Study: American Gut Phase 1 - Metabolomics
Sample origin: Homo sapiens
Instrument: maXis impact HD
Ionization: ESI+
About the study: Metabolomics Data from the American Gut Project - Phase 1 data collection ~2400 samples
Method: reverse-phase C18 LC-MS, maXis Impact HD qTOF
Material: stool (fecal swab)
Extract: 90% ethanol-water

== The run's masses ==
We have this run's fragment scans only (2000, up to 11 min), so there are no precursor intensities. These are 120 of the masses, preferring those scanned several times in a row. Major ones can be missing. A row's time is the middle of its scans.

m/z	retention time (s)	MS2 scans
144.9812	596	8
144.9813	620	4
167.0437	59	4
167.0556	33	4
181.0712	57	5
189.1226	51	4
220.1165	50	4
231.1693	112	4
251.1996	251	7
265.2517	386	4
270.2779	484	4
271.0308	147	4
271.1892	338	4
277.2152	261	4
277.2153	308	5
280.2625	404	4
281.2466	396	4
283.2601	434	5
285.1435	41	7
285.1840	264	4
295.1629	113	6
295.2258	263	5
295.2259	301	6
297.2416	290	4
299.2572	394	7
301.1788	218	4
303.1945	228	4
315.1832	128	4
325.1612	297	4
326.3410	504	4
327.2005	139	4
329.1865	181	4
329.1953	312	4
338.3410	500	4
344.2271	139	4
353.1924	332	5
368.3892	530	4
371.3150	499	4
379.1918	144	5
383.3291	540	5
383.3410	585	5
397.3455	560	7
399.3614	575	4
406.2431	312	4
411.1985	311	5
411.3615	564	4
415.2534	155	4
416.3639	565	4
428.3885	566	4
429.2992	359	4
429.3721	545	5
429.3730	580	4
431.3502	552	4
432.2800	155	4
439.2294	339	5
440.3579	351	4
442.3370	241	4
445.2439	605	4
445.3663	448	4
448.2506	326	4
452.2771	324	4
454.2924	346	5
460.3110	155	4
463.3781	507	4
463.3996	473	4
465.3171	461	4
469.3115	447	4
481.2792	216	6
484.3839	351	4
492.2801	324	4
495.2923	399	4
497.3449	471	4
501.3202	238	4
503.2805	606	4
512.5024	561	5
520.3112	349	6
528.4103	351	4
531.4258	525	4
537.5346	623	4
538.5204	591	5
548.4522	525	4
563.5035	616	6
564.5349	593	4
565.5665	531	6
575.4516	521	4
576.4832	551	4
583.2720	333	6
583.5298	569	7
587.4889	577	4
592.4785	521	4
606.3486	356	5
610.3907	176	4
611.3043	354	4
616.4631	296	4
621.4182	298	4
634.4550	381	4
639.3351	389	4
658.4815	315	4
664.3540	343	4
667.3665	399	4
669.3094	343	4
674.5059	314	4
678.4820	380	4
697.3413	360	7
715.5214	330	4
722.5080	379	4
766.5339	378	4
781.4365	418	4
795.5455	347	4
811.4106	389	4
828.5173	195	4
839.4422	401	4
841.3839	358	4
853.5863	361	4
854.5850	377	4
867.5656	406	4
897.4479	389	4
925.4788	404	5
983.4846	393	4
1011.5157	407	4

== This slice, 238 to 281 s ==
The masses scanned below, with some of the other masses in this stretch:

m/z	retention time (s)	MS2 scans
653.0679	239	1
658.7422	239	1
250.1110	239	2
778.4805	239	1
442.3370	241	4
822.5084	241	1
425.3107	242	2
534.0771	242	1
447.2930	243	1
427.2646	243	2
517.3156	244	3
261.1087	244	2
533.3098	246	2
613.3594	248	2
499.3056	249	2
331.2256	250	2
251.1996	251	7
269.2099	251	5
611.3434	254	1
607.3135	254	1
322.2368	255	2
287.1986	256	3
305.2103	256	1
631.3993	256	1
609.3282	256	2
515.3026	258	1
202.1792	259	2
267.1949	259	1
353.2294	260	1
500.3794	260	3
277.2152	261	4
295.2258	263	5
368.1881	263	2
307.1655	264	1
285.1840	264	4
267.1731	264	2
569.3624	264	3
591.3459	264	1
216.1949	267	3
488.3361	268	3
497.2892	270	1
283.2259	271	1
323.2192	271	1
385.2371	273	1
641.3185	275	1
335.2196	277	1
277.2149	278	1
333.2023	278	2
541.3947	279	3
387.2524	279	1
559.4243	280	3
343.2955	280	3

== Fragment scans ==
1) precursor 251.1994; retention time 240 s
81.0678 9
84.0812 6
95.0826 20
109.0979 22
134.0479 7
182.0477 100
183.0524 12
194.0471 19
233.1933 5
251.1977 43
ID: Best ion formula, uncertain: C16H27O2+. A better scan would help confirm this.

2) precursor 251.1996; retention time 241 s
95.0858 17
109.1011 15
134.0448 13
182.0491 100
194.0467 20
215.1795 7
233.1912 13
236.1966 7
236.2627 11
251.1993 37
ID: Best ion formula, uncertain: C16H27O2+.

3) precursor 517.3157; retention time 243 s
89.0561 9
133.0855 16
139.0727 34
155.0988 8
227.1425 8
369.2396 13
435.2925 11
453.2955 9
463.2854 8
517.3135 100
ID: Small ions: 133.0855 C6H13O3+. Often a marker: 133.0855 (polyethylene glycol unit); isomers are possible.

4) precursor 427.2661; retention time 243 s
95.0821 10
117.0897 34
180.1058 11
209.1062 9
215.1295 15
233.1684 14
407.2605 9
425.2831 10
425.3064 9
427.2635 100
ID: No confident match or formula.

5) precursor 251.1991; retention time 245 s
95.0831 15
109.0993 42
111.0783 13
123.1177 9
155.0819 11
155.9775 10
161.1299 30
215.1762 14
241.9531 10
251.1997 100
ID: Best ion formula, uncertain: C16H27O2+. A better scan would help confirm this.

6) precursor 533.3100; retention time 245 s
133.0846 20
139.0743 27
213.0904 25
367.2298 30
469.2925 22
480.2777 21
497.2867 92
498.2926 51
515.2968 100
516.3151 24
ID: Ion C30H45O8+, likely [M+H]+ of C30H44O8; structure open. (p = 0.80).
Fragment ions: m/z 139.0743 C8H11O2+ | m/z 367.2298 C17H35O8+ | m/z 469.2925 C29H41O5+ (loss of CH2O2 + H2O) | m/z 497.2867 C30H41O6+ (loss of 2 H2O) | m/z 498.2926 C30H42O6+• | m/z 515.2968 C30H43O7+ (loss of H2O)
Candidates for C30H44O8 [M+H]+, with the chance of each: 22% Ganoderic Acid G, CC(CC(=O)CC(C)C1CC(=O)C2(C)C3=C(C(=O)C(O)C12C)C1(C)CCC(O)C(C)(C)C1CC3O)C(=O)O | 11% Ganoderic acid eta, CC(=CC(O)CC(C)C1CC(=O)C2(C)C3=C(C(=O)C(O)C12C)C1(C)CCC(O)C(C)(C)C1CC3O)C(=O)O | 67% other

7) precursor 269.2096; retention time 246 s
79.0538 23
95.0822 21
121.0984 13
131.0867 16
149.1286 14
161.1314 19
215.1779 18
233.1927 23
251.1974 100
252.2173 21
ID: The ion is C16H29O3+.

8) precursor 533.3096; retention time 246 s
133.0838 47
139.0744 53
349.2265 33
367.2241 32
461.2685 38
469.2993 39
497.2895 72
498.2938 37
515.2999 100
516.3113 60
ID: Unassigned.

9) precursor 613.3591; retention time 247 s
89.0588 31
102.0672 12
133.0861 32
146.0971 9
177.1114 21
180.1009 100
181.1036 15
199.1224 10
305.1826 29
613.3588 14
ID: Best ion formula, uncertain: C33H49N4O7+. A better scan would help confirm this. (p = 0.80).
Fragment ions: m/z 180.1009 C10H14NO2+ | m/z 305.1826 C17H25N2O3+ | m/z 613.3588 C33H49N4O7+ (precursor)

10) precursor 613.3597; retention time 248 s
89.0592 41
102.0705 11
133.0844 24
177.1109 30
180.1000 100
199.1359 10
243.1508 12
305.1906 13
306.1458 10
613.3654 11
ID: Best ion formula, uncertain: C33H49N4O7+. A better scan would help confirm this. (p = 0.79).
Fragment ions: m/z 180.1000 C10H14NO2+ | m/z 306.1458 C20H20NO2+

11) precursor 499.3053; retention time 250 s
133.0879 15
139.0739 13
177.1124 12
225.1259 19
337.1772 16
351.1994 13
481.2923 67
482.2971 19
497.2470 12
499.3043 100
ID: Losses from the precursor: H2O to 481.2923.

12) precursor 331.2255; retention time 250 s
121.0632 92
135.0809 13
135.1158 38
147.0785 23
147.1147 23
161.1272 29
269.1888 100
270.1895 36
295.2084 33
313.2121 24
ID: Ion C21H31O3+, likely [M+H]+ of C21H30O3; structure open. A better scan would help confirm this. (p = 0.83).
Fragment ions: m/z 121.0632 C8H9O+ | m/z 135.1158 C10H15+ | m/z 147.0785 C10H11O+ | m/z 147.1147 C11H15+ | m/z 269.1888 C19H25O+ (loss of C2H6O2) | m/z 313.2121 C21H29O2+ (loss of H2O)
Candidates for C21H30O3 [M+H]+, with the chance of each: 34% COCOC1CCC2C3CCC4=CC(=O)C=CC4(C)C3CCC12C | 6% CC(O)(O)C1CCC2C3CCC4=CC(=O)C=CC4(C)C3CCC21C | 5% COCOC1CCC2C3CCc4cc(C)c(O)cc4C3CCC12C | 55% other

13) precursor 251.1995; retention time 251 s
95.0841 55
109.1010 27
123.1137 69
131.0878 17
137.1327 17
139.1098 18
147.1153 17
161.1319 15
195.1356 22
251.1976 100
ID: Best ion formula, uncertain: C16H27O2+.

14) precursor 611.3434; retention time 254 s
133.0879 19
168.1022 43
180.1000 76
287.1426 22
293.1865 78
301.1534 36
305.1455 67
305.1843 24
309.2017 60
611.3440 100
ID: Unknown.

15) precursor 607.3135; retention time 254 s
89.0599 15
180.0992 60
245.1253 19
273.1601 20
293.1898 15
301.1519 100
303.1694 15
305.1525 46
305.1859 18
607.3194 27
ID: Ion C33H43N4O7+, likely [M+H]+ of C33H42N4O7; structure open. A better scan would help confirm this. (p = 0.72).
Fragment ions: m/z 180.0992 C8H12N4O+• | m/z 245.1253 C14H17N2O2+ | m/z 301.1519 C17H21N2O3+ | m/z 303.1694 C20H21N3+• | m/z 305.1525 C21H21O2+

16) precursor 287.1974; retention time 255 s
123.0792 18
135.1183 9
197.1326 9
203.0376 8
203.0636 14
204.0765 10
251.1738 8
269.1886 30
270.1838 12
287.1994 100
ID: No annotation.

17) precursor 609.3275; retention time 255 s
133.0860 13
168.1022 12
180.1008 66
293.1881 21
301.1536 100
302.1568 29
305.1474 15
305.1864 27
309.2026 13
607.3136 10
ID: Ion C33H45N4O7+, likely [M+H]+ of C33H44N4O7; structure open. A better scan would help confirm this. (p = 0.88).
Fragment ions: m/z 180.1008 C10H14NO2+ | m/z 293.1881 C21H25O+ | m/z 301.1536 C20H19N3+• | m/z 305.1474 C16H21N2O4+ | m/z 305.1864 C22H25O+ | m/z 309.2026 C18H29O4+

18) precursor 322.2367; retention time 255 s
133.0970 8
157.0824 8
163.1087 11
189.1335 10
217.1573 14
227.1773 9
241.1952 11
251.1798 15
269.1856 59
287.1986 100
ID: [M+NH4]+ of C19H28O3; best candidate, uncertain: 7a hydroxy dhea, CC12CCC3C(C(O)C=C4CC(O)CCC43C)C1CCC2=O. (p = 0.58).
Fragment ions: m/z 217.1573 C15H21O+ | m/z 227.1773 C17H23+ | m/z 287.1986 C19H27O2+ (loss of H2O + NH3)
Candidates for C19H28O3 [M+NH4]+, with the chance of each: 58% 7a hydroxy dhea, CC12CCC3C(C(O)C=C4CC(O)CCC43C)C1CCC2=O | 5% CC12CCC3C(CC=C4CC(O)C(O)CC43C)C1CCC2=O | 4% 3beta-Hydroxy-5alpha-androstane-7,17-dione, CC12CCC3C(C(=O)CC4CC(O)CCC43C)C1CCC2=O | 33% other

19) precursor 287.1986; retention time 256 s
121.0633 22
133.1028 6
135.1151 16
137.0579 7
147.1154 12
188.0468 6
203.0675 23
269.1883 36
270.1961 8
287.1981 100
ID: Best ion formula, uncertain: C19H27O2+. (p = 0.86).
Fragment ions: m/z 121.0633 C8H9O+ | m/z 135.1151 C10H15+ | m/z 137.0579 C8H9O2+ | m/z 147.1154 C11H15+ | m/z 269.1883 C19H25O+ (loss of H2O) | m/z 270.1961 C19H26O+• | m/z 287.1981 C19H27O2+ (precursor)
Candidates for C19H26O2 [M+H]+, with the chance of each: 4% CC12C=CC(=O)C1C1CCC3CC4OC4CC3(C)C1CC2 | 4% 6-Dehydrotestosterone, CC12CCC(=O)C=C1C=CC1C2CCC2(C)C(O)CCC12 | 4% CC12CCC3C(CCC4CC5OC5CC43C)C1C=CC2=O | 88% other

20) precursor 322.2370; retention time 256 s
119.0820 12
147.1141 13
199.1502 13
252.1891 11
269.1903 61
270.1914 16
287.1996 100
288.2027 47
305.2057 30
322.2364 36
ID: The ion is C19H32NO3+.

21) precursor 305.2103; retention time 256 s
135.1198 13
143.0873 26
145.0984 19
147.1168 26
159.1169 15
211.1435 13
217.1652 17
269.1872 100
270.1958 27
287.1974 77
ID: Appears at about the same time as scan 18, and together they fit one molecule, C19H28O3, as [M+NH4]+ there and [M+H]+ here. That would make the ion C19H29O3+.
Fragment ions: m/z 269.1872 C19H25O+ (loss of 2 H2O) | m/z 270.1958 C19H26O+• | m/z 287.1974 C19H27O2+ (loss of H2O)
Candidates for C19H28O3 [M+H]+, with the chance of each: 5% 14 alpha-hydroxytestosterone, CC12CCC(=O)C=C1CCC1C2CCC2(C)C(O)CCC12O | 5% 7a hydroxy dhea, CC12CCC3C(C(O)C=C4CC(O)CCC43C)C1CCC2=O | 90% other

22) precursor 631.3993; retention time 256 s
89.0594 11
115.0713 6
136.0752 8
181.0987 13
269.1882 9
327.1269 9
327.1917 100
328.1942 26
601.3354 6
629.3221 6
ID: Small ions: 136.0752 C8H10NO+, 89.0594 C4H9O2+.

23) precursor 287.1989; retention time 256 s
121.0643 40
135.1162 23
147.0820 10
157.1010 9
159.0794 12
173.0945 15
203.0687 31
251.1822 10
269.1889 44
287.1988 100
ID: [M+H]+ of C19H26O2; a weak lead is Boldenone, CC12C=CC(=O)C=C1CCC1C2CCC2(C)C(O)CCC12 or something close to it. (p = 0.68).
Fragment ions: m/z 121.0643 C8H9O+ | m/z 135.1162 C10H15+ | m/z 159.0794 C11H11O+ | m/z 173.0945 C12H13O+ | m/z 269.1889 C19H25O+ (loss of H2O) | m/z 287.1988 C19H27O2+ (precursor)
Candidates, with the chance of each: 18% Boldenone, CC12C=CC(=O)C=C1CCC1C2CCC2(C)C(O)CCC12 as [M+H]+ | 14% 1beta-hydroxytestosterone, CC12CCC3C(CCC4=CC(=O)CC(O)C43C)C1CCC2O as [M+H-H2O]+ | 7% COc1ccc2c(c1)CCC1C2CCC2(C)C(O)CCC12 as [M+H]+ | 61% other

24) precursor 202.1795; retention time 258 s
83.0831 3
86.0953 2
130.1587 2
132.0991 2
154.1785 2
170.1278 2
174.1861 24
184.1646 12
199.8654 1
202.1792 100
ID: The ion is C11H24NO2+.

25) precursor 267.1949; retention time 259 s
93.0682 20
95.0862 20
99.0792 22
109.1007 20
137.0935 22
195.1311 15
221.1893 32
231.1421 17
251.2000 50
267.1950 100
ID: Losses from the precursor: CH2O2 to 221.1893. Small ions: 109.1007 C8H13+.

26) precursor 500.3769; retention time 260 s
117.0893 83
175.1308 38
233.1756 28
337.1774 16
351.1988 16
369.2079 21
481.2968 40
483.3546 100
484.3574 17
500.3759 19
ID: Best ion formula, uncertain: C24H54NO9+. A better scan would help confirm this.

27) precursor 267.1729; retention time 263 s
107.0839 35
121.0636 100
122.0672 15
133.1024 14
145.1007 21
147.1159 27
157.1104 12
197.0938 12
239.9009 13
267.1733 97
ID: [M+H-H2O]+ of C19H24O2; a weak lead is Androsta-1,4-Dien-3,17-Dione, CC12C=CC(=O)C=C1CCC1C2CCC2(C)C(=O)CCC12 or something close to it. (p = 0.56).
Fragment ions: m/z 107.0839 C8H11+ | m/z 121.0636 C8H9O+ | m/z 145.1007 C11H13+ | m/z 147.1159 C11H15+ | m/z 197.0938 C14H13O+ (loss of C5H10) | m/z 267.1733 C19H23O+ (precursor)
Candidates for C19H24O2 [M+H-H2O]+, with the chance of each: 35% Androsta-1,4-Dien-3,17-Dione, CC12C=CC(=O)C=C1CCC1C2CCC2(C)C(=O)CCC12 | 65% other

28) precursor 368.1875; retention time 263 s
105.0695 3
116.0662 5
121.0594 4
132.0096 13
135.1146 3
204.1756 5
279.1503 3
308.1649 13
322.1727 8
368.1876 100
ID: Best ion formula, uncertain: C19H30NO4S+.

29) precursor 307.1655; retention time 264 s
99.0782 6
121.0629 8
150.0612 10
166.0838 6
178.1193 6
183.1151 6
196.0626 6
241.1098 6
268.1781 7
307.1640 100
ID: The ion is C19H24NaO2+. Another ion of the same compound would help confirm this.

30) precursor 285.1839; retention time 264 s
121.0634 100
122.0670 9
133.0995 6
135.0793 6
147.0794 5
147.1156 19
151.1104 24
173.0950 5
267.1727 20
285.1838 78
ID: Appears at about the same time as scan 27, and the two masses fit one molecule, C19H24O2, as [M+H-H2O]+ there and [M+H]+ here. [M+H]+ of Androsta-1,4-Dien-3,17-Dione (C19H24O2); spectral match. C1CC2=CC(=O)C=CC2(C)C2CCC3(C)C(=O)CCC3C12.
Fragment ions: m/z 121.0634 C8H9O+ | m/z 133.0995 C10H13+ | m/z 135.0793 C9H11O+ | m/z 147.0794 C10H11O+ | m/z 147.1156 C11H15+ | m/z 151.1104 C10H15O+ | m/z 173.0950 C12H13O+ | m/z 267.1727 C19H23O+ (loss of H2O) | m/z 285.1838 C19H25O2+ (precursor)

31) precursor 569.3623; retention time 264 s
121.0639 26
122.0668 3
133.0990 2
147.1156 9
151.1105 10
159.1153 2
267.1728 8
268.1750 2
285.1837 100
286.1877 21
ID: Comes out with scan 30, and the two masses fit one molecule, C19H24O2, as [M+H]+ there and [2M+H]+ here. That would make the ion C38H49O4+.
Fragment ions: m/z 121.0639 C8H9O+ | m/z 147.1156 C11H15+ | m/z 151.1105 C10H15O+ | m/z 267.1728 C19H23O+ | m/z 285.1837 C19H25O2+

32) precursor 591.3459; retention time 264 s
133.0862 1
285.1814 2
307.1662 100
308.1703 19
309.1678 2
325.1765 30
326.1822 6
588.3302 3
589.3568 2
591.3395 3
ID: Best ion formula, uncertain: C38H48NaO4+. (p = 0.82).
Fragment ions: m/z 307.1662 C21H23O2+ | m/z 325.1765 C21H25O3+ | m/z 591.3395 C38H48NaO4+ (precursor)

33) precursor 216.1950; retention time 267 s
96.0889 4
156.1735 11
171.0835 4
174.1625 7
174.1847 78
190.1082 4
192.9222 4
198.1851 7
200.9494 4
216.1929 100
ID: Ion C12H26NO2+, likely [M+H]+ of C12H25NO2; structure open. A better scan would help confirm this. (p = 0.93).
Fragment ions: m/z 156.1735 C10H22N+ (loss of C2H4O2) | m/z 174.1847 C10H24NO+ (loss of C2H2O) | m/z 216.1929 C12H26NO2+ (precursor)
Candidates for C12H25NO2 [M+H]+, with the chance of each: 18% CCCCCCCCN(CCO)C(C)=O (in silico) | 82% other

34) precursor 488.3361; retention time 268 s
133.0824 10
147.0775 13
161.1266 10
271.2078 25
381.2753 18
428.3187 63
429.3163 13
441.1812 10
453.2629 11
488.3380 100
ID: Unknown.

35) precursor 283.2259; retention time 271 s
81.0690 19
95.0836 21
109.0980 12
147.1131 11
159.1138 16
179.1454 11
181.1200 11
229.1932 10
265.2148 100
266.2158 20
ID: The ion is C17H31O3+. (p = 0.99).
Fragment ions: m/z 81.0690 C6H9+ | m/z 181.1200 C11H17O2+ | m/z 229.1932 C17H25+ (loss of 3 H2O) | m/z 265.2148 C17H29O2+ (loss of H2O)

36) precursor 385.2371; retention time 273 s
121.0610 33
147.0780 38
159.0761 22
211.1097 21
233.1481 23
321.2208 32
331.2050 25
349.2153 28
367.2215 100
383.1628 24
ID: The ion is C24H33O4+. A better scan would help confirm this. Much of the strong signal is not assigned to this ion.

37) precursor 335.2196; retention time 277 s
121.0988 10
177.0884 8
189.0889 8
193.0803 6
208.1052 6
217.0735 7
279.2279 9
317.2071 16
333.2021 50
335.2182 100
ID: Best ion formula, uncertain: C18H32NaO4+. Another ion of the same compound would help confirm this.

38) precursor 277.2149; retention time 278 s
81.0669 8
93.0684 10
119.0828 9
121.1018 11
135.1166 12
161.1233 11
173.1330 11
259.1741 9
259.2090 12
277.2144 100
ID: The ion is C18H29O2+.

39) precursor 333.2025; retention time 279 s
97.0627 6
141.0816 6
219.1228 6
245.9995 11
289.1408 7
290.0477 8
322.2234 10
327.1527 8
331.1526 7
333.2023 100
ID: Best ion formula, uncertain: C18H30NaO4+. Another ion of the same compound would help confirm this.

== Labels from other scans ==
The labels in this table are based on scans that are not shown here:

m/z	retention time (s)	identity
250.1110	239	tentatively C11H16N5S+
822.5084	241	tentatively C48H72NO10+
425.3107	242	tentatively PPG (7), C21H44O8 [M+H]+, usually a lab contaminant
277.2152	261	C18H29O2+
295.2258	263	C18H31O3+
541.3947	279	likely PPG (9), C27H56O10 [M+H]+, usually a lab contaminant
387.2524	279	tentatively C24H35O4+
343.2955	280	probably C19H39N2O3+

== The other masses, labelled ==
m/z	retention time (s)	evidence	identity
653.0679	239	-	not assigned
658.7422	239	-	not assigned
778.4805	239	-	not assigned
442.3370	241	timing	probably [M+NH4]+ of the molecule that gives 425.3107 (tentatively PPG (7)), usually a lab contaminant
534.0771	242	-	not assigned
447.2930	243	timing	probably [M+Na]+ of the molecule that gives 425.3107 (tentatively PPG (7)), usually a lab contaminant
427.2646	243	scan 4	not assigned
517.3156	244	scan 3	not assigned
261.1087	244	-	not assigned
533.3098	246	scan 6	probably C30H44O8 [M+H]+
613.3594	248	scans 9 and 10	tentatively C33H49N4O7+
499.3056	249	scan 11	not assigned
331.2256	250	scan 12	probably C21H30O3 [M+H]+
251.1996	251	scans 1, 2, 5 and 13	tentatively C16H27O2+
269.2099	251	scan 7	probably C16H29O3+
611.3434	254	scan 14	not assigned
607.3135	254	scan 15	probably C33H42N4O7 [M+H]+
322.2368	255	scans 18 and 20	tentatively 7a hydroxy dhea, C19H28O3 [M+NH4]+
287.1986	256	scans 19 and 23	tentatively Boldenone or an isomer, C19H26O2 [M+H]+
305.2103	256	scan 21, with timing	probably [M+H]+ of the molecule that gives 322.2368 (tentatively 7a hydroxy dhea)
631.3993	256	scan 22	not assigned
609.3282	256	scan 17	probably C33H44N4O7 [M+H]+
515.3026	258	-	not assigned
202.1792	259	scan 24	probably C11H24NO2+
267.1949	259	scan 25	not assigned
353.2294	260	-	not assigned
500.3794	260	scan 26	tentatively C24H54NO9+
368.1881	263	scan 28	tentatively C19H30NO4S+
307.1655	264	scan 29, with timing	probably [M+Na]+ of the molecule that gives 285.1840 (putatively Androsta-1,4-Dien-3,17-Dione)
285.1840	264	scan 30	putatively Androsta-1,4-Dien-3,17-Dione, C19H24O2 [M+H]+
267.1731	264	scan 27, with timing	probably [M+H-H2O]+ of the molecule that gives 285.1840 (putatively Androsta-1,4-Dien-3,17-Dione)
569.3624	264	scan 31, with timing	probably [2M+H]+ of the molecule that gives 285.1840 (putatively Androsta-1,4-Dien-3,17-Dione)
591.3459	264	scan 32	tentatively C38H48NaO4+
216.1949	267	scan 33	probably C12H25NO2 [M+H]+
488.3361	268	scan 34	not assigned
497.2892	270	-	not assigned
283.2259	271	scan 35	C17H31O3+
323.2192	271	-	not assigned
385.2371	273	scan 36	probably C24H33O4+ (the spectrum may be mixed)
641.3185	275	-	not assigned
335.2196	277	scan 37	tentatively C18H32NaO4+
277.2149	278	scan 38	probably C18H29O2+
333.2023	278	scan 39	tentatively C18H30NaO4+
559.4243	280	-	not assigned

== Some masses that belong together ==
- At 242 s, 3 masses probably come from one molecule, tentatively PPG (7) (C21H44O8), usually a lab contaminant: 425.3107 [M+H]+, 447.2930 [M+Na]+ and 442.3370 [M+NH4]+.
- At 255 s, 2 masses probably come from one molecule, tentatively 7a hydroxy dhea (C19H28O3): 322.2368 [M+NH4]+ and 305.2103 [M+H]+.
- At 264 s, 4 masses probably come from one molecule, putatively Androsta-1,4-Dien-3,17-Dione (C19H24O2): 285.1840 [M+H]+, 307.1655 [M+Na]+, 267.1731 [M+H-H2O]+ and 569.3624 [2M+H]+.